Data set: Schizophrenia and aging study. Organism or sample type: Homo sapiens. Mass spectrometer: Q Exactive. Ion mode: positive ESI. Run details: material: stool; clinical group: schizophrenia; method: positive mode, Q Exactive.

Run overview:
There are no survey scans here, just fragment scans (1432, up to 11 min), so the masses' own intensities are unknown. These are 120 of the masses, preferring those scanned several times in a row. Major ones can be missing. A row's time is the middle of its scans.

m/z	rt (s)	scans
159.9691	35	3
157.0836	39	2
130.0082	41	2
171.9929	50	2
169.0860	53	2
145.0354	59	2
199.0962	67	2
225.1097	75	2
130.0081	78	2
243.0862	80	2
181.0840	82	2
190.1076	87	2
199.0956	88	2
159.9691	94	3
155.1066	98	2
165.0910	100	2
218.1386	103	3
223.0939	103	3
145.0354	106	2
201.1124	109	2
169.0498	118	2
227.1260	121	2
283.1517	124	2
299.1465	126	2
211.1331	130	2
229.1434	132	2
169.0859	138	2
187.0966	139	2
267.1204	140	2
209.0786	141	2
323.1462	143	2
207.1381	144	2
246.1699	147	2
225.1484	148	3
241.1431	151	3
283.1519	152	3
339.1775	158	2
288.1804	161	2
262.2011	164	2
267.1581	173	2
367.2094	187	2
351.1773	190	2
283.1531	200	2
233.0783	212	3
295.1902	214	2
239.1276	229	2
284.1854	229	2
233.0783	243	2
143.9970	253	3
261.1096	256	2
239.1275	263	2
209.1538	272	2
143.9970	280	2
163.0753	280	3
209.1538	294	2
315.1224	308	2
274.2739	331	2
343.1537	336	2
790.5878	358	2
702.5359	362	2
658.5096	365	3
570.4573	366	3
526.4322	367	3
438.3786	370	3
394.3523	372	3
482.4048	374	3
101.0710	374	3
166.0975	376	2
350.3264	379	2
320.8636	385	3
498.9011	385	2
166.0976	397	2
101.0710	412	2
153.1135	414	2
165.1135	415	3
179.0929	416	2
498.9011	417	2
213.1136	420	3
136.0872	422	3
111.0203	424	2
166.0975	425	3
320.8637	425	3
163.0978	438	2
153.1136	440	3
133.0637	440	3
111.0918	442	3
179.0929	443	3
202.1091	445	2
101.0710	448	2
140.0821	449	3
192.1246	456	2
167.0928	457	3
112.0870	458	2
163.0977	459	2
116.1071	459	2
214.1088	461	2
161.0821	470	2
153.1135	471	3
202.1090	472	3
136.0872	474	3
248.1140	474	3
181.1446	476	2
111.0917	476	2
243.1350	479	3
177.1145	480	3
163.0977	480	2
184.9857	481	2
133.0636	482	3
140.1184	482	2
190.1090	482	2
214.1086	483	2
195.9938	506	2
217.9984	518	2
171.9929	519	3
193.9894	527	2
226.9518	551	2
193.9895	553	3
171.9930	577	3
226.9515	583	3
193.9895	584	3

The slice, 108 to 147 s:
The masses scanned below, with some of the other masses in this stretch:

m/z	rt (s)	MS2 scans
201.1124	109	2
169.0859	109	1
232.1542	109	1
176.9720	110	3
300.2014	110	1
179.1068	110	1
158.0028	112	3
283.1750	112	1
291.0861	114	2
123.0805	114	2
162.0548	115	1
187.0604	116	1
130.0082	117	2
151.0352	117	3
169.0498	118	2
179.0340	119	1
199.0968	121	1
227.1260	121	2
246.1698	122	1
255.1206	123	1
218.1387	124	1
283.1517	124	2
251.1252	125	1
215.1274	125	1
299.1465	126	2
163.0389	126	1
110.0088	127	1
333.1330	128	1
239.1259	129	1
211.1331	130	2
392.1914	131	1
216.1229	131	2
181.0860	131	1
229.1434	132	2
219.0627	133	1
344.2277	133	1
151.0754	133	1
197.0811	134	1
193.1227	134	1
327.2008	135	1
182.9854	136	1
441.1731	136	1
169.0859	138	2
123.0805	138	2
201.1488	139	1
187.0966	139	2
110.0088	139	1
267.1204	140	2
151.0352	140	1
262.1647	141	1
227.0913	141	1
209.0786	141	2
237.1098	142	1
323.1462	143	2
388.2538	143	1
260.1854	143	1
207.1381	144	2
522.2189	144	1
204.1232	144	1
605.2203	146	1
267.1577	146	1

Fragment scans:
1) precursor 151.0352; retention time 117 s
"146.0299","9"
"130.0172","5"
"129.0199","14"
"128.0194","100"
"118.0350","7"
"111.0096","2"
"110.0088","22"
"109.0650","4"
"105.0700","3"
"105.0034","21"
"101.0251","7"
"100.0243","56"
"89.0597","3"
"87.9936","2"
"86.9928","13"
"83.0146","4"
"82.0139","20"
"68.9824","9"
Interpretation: Reads as magnesium adduct ion (MgC5H7N2O2+). (p = 0.79)

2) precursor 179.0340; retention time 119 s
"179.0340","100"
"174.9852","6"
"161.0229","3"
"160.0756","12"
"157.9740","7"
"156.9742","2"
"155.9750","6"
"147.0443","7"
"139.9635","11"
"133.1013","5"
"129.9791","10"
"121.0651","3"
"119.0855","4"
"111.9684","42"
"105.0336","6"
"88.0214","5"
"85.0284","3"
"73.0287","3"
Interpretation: Reads as calcium adduct ion (CaC4H10N3ONa+). (p = 0.55)

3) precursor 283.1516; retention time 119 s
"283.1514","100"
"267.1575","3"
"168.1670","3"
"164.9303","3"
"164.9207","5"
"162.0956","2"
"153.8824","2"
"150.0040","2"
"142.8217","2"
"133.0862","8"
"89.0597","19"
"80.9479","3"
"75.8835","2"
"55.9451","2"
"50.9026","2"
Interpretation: Fragments with one fitting formula: 133.0862 C6H13O3+, 89.0597 C4H9O2+. Formula: undetermined. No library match.

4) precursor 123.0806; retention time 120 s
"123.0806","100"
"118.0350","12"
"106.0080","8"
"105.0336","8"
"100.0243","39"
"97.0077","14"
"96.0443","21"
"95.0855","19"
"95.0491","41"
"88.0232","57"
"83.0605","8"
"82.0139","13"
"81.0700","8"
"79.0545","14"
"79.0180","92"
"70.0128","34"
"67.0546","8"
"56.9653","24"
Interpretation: Likely formula C8H10O ([M+H]+, ion C8H11O+).

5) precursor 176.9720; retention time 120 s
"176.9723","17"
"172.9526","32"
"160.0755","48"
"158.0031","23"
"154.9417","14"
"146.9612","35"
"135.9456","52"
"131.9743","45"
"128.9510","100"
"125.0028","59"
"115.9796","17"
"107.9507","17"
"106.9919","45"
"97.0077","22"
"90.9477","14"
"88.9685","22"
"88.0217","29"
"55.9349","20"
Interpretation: Reads as inorganic or metal-containing ion. (p = 0.80)

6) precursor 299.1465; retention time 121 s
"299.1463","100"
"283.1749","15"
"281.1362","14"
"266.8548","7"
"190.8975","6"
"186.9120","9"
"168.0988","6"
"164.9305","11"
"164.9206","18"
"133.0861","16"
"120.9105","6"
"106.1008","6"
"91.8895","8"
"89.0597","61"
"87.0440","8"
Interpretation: Losses from the precursor: H2O to 281.1362. Fragments with one fitting formula: 133.0861 C6H13O3+, 89.0597 C4H9O2+, 87.0440 C4H7O2+. Formula candidates: C13H24NaO6+, score 0.34. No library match.

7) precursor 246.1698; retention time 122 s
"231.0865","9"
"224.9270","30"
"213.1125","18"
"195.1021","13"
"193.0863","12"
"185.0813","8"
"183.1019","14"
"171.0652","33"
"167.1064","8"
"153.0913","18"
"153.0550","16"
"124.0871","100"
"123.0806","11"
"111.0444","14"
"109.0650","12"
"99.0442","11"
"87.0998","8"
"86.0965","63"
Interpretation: Ion formula probably C12H24NO4+.

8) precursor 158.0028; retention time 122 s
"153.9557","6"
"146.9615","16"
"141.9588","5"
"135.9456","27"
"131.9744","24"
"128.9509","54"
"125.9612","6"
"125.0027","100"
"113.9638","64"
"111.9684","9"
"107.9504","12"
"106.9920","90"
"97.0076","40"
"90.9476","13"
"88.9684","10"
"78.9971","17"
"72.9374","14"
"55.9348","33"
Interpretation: Reads as iron adduct ion (FeC5H10O2+). This scan alone may not settle the call. (p = 0.95)

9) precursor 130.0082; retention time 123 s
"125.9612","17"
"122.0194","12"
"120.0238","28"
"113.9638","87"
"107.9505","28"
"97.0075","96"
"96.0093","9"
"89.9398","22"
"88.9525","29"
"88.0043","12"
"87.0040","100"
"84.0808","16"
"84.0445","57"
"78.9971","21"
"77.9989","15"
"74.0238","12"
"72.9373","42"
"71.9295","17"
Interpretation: Formula: undetermined. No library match.

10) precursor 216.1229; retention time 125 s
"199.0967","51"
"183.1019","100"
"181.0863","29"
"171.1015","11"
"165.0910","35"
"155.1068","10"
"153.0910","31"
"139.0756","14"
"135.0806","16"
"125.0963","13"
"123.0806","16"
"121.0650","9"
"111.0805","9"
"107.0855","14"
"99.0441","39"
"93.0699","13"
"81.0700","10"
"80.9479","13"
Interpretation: Composition C10H18NO4+; not identified further. (p = 1.00).
Peak formulas, by exact mass: 81.0700 C6H9+; 93.0699 C7H9+; 99.0441 C5H7O2+; 107.0855 C8H11+; 111.0805 C7H11O+; 121.0650 C8H9O+; 123.0806 C8H11O+; 125.0963 C8H13O+; 135.0806 C9H11O+; 139.0756 C8H11O2+; 153.0910 C9H13O2+; 155.1068 C9H15O2+; 171.1015 C9H15O3+; 181.0863 C10H13O3+; 199.0967 C10H15O4+

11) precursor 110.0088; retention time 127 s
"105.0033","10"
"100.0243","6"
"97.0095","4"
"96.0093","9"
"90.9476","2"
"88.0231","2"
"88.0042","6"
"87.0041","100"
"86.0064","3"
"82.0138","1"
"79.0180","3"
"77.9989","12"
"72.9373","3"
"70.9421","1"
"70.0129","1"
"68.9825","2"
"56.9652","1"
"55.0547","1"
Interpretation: Reads as magnesium adduct ion (MgC3H4NO2+). (p = 0.94)

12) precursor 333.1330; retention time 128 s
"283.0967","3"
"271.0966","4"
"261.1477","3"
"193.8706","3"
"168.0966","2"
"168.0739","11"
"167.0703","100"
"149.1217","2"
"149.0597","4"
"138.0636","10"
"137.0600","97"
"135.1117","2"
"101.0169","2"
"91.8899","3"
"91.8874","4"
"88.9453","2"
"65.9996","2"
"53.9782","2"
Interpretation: Composition C18H21O6+; not identified further. (p = 1.00).
Peak formulas, by exact mass: 137.0600 C8H9O2+; 149.0597 C9H9O2+; 167.0703 C9H11O3+

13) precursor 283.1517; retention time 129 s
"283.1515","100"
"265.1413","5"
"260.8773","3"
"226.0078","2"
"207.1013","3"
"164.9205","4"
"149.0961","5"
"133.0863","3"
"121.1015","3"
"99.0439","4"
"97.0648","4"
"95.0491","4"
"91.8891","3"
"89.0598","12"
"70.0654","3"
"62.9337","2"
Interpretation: Losses from the precursor: H2O to 265.1413. Fragments with one fitting formula: 133.0863 C6H13O3+, 121.1015 C9H13+, 99.0439 C5H7O2+, 97.0648 C6H9O+, 89.0598 C4H9O2+, 70.0654 C4H8N+. Formula: undetermined. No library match.

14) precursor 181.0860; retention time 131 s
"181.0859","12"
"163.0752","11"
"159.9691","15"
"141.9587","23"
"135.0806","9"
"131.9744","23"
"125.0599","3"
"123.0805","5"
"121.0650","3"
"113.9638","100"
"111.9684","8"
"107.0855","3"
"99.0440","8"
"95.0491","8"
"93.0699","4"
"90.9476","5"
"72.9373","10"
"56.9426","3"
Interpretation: Ion formula probably C10H13O3+. Much of the strong signal is not assigned to this ion.

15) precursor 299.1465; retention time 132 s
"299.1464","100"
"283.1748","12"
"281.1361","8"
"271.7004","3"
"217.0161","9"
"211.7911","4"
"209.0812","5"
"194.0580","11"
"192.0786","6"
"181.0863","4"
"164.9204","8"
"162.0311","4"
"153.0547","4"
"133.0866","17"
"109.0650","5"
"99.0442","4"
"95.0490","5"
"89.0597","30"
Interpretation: Losses from the precursor: H2O to 281.1361. Fragments with one fitting formula: 109.0650 C7H9O+, 99.0442 C5H7O2+, 95.0490 C6H7O+, 89.0597 C4H9O2+. Formula: undetermined. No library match.

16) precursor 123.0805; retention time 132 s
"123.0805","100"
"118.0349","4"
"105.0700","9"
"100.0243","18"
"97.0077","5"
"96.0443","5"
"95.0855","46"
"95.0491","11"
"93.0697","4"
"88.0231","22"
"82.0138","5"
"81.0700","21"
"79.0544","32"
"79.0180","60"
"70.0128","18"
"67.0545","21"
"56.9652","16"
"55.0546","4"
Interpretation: Likely formula C8H10O ([M+H]+, ion C8H11O+). (p = 0.86).
Peak formulas, by exact mass: 55.0546 C4H7+; 67.0545 C5H7+; 79.0180 C5H3O+; 79.0544 C6H7+; 81.0700 C6H9+; 93.0697 C7H9+; 95.0491 C6H7O+; 95.0855 C7H11+; 105.0700 C8H9+; 123.0805 precursor

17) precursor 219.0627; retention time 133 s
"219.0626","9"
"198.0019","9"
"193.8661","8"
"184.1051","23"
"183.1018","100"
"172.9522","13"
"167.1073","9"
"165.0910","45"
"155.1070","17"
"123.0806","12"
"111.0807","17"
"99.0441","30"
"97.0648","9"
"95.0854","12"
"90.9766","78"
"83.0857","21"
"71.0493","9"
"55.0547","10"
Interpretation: Composition C10H12NaO4+; not identified further. Another ion of the same compound would help confirm this. Much of the strong signal is not assigned to this ion.

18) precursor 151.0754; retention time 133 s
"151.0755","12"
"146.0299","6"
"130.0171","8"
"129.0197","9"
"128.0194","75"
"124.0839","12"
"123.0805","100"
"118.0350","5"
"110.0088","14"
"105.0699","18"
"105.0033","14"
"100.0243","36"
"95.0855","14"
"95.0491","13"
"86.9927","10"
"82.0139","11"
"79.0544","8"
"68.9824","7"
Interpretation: Composition C9H11O2+; not identified further. Much of the strong signal is not assigned to this ion.

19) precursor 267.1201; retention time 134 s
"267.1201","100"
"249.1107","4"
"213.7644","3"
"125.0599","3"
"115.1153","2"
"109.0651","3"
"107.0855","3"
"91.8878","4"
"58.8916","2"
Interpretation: Ion formula probably C12H20NaO5+. (p = 0.51).
Structure candidates for C12H20O5 [M+Na]+, most likely first: Toblerol D, CCCC(O)C1OC1C(O)C1CC(C)C(=O)O1: 11%; not listed: 89%
Peak formulas, by exact mass: 107.0855 C8H11+; 109.0651 C7H9O+; 125.0599 C7H9O2+; 249.1107 C12H18NaO4+; 267.1201 precursor

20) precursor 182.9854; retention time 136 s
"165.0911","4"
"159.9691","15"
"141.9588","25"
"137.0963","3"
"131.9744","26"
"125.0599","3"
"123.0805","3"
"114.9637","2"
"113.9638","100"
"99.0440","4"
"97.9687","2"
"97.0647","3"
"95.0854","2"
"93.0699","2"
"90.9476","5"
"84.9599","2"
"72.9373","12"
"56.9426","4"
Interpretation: Reads as inorganic or metal-containing ion. (p = 0.80)

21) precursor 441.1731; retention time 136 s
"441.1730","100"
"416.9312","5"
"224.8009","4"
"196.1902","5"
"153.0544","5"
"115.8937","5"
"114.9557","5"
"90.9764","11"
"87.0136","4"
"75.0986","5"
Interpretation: Composition C19H30NaO10+; not identified further. This scan alone may not settle the call.

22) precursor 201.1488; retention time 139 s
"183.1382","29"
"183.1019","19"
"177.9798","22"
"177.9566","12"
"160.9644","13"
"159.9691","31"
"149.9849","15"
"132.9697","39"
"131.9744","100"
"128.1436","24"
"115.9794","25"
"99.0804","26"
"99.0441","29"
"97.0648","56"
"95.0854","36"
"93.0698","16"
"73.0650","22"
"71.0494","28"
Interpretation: Likely formula C11H20O3 ([M+H]+, ion C11H21O3+). Much of the strong signal is not assigned to this ion.

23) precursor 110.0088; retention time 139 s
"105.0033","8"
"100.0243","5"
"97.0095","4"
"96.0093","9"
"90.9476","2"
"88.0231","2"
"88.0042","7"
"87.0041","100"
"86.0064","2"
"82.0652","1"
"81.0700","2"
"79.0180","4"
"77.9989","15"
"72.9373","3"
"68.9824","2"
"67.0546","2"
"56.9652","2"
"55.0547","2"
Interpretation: Reads as magnesium adduct ion (MgC3H4NO2+). (p = 0.94)

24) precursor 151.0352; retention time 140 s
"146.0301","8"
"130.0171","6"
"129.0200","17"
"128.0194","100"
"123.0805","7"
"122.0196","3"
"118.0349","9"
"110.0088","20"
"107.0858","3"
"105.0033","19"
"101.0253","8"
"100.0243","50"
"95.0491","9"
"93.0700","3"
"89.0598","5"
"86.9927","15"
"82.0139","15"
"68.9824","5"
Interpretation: Reads as magnesium adduct ion (MgC5H7N2O2+). (p = 0.79)

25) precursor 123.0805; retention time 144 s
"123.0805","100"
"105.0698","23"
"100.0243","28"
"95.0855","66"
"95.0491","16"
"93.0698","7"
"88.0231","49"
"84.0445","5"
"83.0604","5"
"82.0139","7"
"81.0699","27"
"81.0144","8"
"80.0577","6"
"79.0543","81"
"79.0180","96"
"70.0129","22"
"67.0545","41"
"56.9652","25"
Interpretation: Likely formula C8H10O ([M+H]+, ion C8H11O+). (p = 0.86).
Peak formulas, by exact mass: 67.0545 C5H7+; 79.0180 C5H3O+; 79.0543 C6H7+; 81.0699 C6H9+; 93.0698 C7H9+; 95.0491 C6H7O+; 95.0855 C7H11+; 105.0698 C8H9+; 123.0805 precursor

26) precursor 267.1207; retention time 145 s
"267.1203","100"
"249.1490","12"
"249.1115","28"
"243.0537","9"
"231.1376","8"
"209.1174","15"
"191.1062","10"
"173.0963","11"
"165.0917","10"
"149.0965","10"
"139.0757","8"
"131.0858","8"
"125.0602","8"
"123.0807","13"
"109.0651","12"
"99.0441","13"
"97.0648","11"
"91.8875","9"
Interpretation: Losses from the precursor: H2O to 249.1115. Fragments with one fitting formula: 139.0757 C8H11O2+, 131.0858 C10H11+, 125.0602 C7H9O2+, 123.0807 C8H11O+, 109.0651 C7H9O+, 99.0441 C5H7O2+, 97.0648 C6H9O+. Formula: undetermined. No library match.

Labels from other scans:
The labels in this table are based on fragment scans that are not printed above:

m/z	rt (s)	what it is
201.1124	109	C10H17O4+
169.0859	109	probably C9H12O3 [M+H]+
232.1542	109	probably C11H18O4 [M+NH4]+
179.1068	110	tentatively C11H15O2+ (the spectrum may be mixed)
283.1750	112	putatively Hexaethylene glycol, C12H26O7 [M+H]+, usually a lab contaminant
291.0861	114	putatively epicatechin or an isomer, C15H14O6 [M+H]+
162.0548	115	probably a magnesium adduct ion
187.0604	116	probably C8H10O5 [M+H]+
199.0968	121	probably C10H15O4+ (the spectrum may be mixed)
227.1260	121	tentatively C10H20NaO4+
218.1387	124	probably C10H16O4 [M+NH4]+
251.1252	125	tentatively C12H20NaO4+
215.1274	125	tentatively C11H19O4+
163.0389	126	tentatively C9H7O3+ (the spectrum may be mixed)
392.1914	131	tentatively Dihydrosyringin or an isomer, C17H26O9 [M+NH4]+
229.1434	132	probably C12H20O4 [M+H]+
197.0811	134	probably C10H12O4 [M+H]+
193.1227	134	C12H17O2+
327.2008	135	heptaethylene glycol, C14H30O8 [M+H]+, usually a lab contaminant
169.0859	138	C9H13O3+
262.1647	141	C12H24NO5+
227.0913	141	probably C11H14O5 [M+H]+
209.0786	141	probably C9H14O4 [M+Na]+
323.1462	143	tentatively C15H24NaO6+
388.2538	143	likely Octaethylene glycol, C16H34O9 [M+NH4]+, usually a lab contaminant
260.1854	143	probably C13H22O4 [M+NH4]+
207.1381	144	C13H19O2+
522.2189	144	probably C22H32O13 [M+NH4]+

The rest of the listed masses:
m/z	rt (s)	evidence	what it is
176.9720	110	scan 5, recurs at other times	probably an inorganic or metal-containing ion (perhaps background, or a peak's tail)
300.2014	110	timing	probably [M+NH4]+ of the molecule that gives 283.1750 (putatively Hexaethylene glycol), usually a lab contaminant
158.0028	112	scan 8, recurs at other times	probably an iron adduct ion (perhaps background, or a peak's tail)
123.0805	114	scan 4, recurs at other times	probably C8H10O [M+H]+ (perhaps background, or a peak's tail)
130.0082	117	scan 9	unlabelled
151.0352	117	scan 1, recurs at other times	probably a magnesium adduct ion (perhaps background, or a peak's tail)
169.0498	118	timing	probably [M+H-H2O]+ of the molecule that gives 187.0604 (C8H10O5)
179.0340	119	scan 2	probably a calcium adduct ion
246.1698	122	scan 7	tentatively C12H24NO4+
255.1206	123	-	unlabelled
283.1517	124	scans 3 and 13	unlabelled
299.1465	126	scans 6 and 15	unlabelled
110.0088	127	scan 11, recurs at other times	probably a magnesium adduct ion (perhaps background, or a peak's tail)
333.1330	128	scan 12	C18H21O6+
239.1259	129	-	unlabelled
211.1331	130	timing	probably [M+H-H2O]+ of the molecule that gives 229.1434 (C12H20O4)
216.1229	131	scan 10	C10H18NO4+
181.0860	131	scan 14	tentatively C10H13O3+ (the spectrum may be mixed)
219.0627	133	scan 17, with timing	probably [M+Na]+ of the molecule that gives 197.0811 (C10H12O4)
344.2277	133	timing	probably [M+NH4]+ of the molecule that gives 327.2008 (heptaethylene glycol), usually a lab contaminant
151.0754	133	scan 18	probably C9H11O2+ (the spectrum may be mixed)
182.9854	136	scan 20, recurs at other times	probably an inorganic or metal-containing ion (perhaps background, or a peak's tail)
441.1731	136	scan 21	probably C19H30NaO10+
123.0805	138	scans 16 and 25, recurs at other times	probably C8H10O [M+H]+ (perhaps background, or a peak's tail)
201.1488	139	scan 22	probably C11H20O3 [M+H]+ (the spectrum may be mixed)
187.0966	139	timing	probably [M+H]+ of the molecule that gives 209.0786 (C9H14O4)
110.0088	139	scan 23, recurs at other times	probably a magnesium adduct ion (perhaps background, or a peak's tail)
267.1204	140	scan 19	tentatively C12H20NaO5+
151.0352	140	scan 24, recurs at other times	probably a magnesium adduct ion (perhaps background, or a peak's tail)
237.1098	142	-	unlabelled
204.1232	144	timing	probably [M+NH4]+ of the molecule that gives 209.0786 (C9H14O4)
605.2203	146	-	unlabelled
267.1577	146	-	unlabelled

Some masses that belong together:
- At 112 s, 2 masses probably come from one molecule, putatively Hexaethylene glycol (C12H26O7), usually a lab contaminant: 283.1750 [M+H]+ and 300.2014 [M+NH4]+.
- At 116 s, 2 masses probably come from one molecule, C8H10O5: 187.0604 [M+H]+ and 169.0498 [M+H-H2O]+.
- At 132 s, 2 masses probably come from one molecule, C12H20O4: 229.1434 [M+H]+ and 211.1331 [M+H-H2O]+.
- At 134 s, 2 masses probably come from one molecule, C10H12O4: 197.0811 [M+H]+ and 219.0627 [M+Na]+.
- At 135 s, 2 masses probably come from one molecule, heptaethylene glycol (C14H30O8), usually a lab contaminant: 327.2008 [M+H]+ and 344.2277 [M+NH4]+.
- At 141 s, 3 masses probably come from one molecule, C9H14O4: 209.0786 [M+Na]+, 187.0966 [M+H]+ and 204.1232 [M+NH4]+.